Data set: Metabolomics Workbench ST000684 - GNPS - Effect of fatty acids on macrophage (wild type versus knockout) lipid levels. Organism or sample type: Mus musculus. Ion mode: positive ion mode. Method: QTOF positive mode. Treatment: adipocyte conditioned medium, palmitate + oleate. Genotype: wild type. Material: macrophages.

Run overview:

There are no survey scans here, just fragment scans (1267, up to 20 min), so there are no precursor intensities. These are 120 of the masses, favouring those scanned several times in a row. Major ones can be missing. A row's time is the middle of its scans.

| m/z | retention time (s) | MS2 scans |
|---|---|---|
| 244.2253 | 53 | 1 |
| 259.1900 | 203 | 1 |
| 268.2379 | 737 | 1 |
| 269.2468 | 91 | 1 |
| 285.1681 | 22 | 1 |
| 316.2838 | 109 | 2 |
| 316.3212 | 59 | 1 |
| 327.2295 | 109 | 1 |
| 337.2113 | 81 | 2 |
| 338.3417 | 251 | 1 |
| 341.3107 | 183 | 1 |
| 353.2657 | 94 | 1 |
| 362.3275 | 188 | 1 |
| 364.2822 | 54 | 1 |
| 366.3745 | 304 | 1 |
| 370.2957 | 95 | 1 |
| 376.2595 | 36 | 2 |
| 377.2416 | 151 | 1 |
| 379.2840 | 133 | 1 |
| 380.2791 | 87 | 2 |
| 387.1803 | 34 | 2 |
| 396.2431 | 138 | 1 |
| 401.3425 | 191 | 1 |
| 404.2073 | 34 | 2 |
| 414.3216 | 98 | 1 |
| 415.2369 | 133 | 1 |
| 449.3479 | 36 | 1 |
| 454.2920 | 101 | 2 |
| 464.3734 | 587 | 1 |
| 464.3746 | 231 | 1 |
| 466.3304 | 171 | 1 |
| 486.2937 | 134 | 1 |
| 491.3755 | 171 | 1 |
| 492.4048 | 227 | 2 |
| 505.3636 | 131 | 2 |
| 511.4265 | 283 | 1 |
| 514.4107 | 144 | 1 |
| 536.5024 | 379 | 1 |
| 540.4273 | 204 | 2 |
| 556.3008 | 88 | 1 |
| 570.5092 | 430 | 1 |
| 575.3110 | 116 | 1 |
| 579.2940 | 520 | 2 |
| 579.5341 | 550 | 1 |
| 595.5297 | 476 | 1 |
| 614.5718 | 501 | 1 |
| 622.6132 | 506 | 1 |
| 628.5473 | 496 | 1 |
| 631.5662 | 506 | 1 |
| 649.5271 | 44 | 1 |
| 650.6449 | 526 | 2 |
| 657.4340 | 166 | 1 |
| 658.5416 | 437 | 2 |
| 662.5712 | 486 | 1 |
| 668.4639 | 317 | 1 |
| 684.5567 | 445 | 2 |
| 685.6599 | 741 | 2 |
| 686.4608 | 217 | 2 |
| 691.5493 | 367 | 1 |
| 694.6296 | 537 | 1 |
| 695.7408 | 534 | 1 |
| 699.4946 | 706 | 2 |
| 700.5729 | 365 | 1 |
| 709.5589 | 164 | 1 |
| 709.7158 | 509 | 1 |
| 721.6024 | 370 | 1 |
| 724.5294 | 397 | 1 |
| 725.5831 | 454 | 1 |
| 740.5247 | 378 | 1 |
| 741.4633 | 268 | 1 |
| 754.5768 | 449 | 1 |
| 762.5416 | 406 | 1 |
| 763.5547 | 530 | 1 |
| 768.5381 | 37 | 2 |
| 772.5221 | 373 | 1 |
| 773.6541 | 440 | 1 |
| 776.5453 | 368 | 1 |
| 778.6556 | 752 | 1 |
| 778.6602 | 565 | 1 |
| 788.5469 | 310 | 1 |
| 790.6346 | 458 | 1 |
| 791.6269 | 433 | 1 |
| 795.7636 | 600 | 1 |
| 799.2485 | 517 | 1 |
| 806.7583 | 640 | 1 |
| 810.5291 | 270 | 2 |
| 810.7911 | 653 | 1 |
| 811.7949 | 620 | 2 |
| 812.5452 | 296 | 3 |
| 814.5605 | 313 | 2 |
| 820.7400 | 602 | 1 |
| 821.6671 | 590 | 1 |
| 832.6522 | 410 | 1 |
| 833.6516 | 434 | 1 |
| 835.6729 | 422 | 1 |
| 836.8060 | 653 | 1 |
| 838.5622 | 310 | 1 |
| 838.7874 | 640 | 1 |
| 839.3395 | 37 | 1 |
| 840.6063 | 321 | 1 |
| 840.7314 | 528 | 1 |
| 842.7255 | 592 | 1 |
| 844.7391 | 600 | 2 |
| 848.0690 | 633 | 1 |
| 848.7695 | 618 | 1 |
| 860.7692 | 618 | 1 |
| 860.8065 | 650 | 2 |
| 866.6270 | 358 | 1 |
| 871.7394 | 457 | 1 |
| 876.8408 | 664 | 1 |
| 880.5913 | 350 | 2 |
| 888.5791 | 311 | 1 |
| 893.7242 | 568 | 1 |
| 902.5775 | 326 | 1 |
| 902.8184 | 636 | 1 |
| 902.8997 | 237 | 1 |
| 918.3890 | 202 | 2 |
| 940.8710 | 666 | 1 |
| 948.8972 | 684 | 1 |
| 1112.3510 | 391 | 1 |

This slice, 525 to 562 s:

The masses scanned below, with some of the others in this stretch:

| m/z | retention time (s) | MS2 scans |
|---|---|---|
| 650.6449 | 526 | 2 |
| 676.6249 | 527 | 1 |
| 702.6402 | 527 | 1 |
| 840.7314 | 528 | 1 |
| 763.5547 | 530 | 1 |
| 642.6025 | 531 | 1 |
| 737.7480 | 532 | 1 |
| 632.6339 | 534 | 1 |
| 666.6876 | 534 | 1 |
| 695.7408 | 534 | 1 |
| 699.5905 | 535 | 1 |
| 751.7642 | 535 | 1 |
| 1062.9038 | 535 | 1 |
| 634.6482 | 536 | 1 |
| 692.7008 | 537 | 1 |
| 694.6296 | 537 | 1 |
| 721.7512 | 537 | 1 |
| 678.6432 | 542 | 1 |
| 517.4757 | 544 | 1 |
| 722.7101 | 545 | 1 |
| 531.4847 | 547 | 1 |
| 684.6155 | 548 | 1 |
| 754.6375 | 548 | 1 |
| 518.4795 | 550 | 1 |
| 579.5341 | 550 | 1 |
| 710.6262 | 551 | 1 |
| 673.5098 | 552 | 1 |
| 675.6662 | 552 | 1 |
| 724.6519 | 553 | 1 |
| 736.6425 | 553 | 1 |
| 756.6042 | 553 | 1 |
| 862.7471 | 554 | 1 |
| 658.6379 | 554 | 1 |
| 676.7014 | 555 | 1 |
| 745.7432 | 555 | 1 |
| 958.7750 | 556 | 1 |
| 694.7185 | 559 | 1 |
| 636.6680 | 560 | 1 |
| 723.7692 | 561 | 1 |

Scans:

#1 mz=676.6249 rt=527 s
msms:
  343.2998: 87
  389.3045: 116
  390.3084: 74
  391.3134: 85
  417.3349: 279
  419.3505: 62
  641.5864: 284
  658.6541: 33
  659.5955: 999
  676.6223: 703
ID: Neutral losses: NH3 to 659.5955, H2O + NH3 to 641.5864.

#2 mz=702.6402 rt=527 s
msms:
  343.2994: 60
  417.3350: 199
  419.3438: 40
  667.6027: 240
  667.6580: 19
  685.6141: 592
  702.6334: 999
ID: Best ion formula, uncertain: C45H84NO4+.
Annotated peaks:
- 343.2994 C24H39O+
- 417.3350 C27H45O3+
- 667.6027 C45H79O3+
- 685.6141 C45H81O4+
- 702.6334 precursor

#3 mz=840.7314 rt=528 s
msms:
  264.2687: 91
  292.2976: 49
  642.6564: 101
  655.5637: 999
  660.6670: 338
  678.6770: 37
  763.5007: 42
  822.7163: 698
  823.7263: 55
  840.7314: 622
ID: Neutral losses: H2O to 822.7163, C6H12O6 to 660.6670.

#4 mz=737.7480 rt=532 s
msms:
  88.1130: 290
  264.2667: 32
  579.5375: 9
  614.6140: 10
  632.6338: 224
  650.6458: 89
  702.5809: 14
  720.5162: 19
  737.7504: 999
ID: Fragments with one fitting formula: 88.1130 C5H14N+. Formula candidates: C47H97N2O3+ 0.21.

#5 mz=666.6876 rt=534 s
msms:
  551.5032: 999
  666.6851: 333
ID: Reads as inorganic or metal-containing ion. (p = 0.80)

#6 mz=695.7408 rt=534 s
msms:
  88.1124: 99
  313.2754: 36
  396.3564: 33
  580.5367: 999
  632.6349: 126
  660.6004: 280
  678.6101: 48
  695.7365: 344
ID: Reads as inorganic or metal-containing ion. (p = 0.80)

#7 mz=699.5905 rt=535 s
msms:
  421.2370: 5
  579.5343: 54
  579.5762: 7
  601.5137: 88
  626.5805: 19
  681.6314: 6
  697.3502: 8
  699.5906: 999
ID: Best ion formula, uncertain: C43H80NaO5+.
Annotated peaks:
- 601.5137 C37H70NaO4+
- 699.5906 precursor

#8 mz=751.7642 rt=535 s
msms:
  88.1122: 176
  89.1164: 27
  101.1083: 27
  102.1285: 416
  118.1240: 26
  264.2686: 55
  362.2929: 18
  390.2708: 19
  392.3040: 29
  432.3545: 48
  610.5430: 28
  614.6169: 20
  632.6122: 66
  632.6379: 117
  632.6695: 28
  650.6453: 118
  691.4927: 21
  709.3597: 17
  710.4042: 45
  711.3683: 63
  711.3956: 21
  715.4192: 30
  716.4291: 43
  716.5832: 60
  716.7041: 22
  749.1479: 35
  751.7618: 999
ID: Fragments with one fitting formula: 102.1285 C6H16N+, 101.1083 C5H13N2+, 88.1122 C5H14N+. Formula candidates: C48H99N2O3+ 0.15.

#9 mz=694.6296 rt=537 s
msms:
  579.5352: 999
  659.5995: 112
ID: Reads as inorganic or metal-containing ion. (p = 0.80)

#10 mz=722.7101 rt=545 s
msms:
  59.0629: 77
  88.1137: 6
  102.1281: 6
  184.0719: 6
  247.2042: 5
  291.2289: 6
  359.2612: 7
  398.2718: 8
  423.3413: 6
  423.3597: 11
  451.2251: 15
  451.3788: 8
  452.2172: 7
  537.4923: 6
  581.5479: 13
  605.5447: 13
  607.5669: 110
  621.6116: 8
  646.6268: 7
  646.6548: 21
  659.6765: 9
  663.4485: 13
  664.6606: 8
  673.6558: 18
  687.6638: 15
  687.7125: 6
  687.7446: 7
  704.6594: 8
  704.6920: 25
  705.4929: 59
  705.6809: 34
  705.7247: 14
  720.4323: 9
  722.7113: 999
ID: Neutral losses: NH3 to 705.6809. Fragments with one fitting formula: 102.1281 C6H16N+.

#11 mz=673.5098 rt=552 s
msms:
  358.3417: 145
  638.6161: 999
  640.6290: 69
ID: Reads as inorganic or metal-containing ion. (p = 0.80)

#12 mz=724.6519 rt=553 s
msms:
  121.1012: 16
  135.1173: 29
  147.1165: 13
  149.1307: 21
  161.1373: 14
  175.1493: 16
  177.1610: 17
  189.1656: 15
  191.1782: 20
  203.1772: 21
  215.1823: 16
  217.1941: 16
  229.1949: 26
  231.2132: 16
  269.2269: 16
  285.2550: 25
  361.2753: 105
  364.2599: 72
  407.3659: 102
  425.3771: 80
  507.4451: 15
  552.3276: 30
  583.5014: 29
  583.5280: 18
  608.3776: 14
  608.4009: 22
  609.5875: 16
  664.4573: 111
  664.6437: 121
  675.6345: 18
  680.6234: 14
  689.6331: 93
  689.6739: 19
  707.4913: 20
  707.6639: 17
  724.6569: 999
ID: Fragments with one fitting formula: 147.1165 C11H15+, 135.1173 C10H15+, 121.1012 C9H13+.

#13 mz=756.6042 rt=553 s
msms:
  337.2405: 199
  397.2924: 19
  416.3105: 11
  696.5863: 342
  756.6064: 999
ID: Formula candidates: C43H82NO9+ 0.13.

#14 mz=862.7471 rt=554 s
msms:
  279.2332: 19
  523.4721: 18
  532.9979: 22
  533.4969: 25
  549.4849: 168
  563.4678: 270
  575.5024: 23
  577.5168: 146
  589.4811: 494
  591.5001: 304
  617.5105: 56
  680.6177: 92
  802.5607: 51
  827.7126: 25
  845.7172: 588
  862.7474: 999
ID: Likely formula C53H96O7 ([M+NH4]+, ion C53H100NO7+). (p = 0.97).
Annotated peaks:
- 549.4849 C35H65O4+
- 563.4678 C35H63O5+
- 577.5168 C37H69O4+
- 589.4811 C37H65O5+
- 591.5001 C37H67O5+
- 617.5105 C39H69O5+
- 680.6177 C42H82NO5+
- 827.7126 C53H95O6+
- 845.7172 C53H97O7+
- 862.7474 precursor

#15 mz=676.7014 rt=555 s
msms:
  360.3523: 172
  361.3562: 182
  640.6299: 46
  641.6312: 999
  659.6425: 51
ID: Reads as inorganic or metal-containing ion. (p = 0.80)

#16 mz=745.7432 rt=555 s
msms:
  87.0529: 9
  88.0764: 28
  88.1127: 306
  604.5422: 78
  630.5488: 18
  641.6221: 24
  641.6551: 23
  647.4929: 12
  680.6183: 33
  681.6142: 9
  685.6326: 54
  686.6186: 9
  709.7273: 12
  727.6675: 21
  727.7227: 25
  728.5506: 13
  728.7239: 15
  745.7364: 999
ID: Fragments with one fitting formula: 88.1127 C5H14N+, 88.0764 C4H10NO+.

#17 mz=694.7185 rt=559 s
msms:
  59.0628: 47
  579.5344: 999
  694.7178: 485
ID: Reads as inorganic or metal-containing ion. (p = 0.80)

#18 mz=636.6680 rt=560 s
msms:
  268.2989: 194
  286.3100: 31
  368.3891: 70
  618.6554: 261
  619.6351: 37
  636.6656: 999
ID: [M+H]+ of C42H85NO2; a weak lead is N-[(2S,3R)-3-hydroxyoctadecan-2-yl]tetracosanamide, CCCCCCCCCCCCCCCCCCCCCCCC(=O)NC(C)C(O)CCCCCCCCCCCCCCC or something close to it. (p = 0.53).
Annotated peaks:
- 268.2989 C18H38N+
- 286.3100 C18H40NO+
- 368.3891 C24H50NO+
- 618.6554 C42H84NO+
- 619.6351 C42H83O2+
- 636.6656 precursor

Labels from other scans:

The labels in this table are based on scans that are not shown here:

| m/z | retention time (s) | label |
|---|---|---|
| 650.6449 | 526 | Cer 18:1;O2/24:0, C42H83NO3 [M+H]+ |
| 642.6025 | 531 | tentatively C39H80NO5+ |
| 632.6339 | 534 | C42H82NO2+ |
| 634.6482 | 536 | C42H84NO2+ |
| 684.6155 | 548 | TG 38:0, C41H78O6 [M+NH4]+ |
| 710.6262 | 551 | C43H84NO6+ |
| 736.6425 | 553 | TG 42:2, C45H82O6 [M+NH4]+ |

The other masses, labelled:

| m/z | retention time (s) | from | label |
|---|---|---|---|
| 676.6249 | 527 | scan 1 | unknown |
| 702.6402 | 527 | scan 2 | tentatively C45H84NO4+ |
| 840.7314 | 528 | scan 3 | unknown |
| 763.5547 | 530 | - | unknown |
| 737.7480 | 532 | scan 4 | unknown |
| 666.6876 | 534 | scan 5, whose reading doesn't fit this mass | unknown |
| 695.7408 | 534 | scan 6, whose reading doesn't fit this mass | unknown |
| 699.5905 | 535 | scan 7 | tentatively C43H80NaO5+ |
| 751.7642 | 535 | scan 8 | unknown |
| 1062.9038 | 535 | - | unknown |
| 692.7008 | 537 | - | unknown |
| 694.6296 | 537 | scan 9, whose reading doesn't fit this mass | unknown |
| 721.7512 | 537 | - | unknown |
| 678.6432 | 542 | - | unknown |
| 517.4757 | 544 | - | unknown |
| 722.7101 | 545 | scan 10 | unknown |
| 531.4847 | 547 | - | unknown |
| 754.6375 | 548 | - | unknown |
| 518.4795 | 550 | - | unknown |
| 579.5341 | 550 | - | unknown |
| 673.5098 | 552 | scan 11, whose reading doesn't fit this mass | unknown |
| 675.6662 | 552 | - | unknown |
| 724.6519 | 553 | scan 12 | unknown |
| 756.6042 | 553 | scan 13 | unknown |
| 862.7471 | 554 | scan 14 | probably C53H96O7 [M+NH4]+ |
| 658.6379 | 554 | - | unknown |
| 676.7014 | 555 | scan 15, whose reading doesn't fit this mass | unknown |
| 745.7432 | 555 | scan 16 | unknown |
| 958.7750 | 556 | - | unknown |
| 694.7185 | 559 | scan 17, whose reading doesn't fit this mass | unknown |
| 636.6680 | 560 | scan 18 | tentatively N-[(2S,3R)-3-hydroxyoctadecan-2-yl]tetracosanamide or an isomer, C42H85NO2 [M+H]+ |
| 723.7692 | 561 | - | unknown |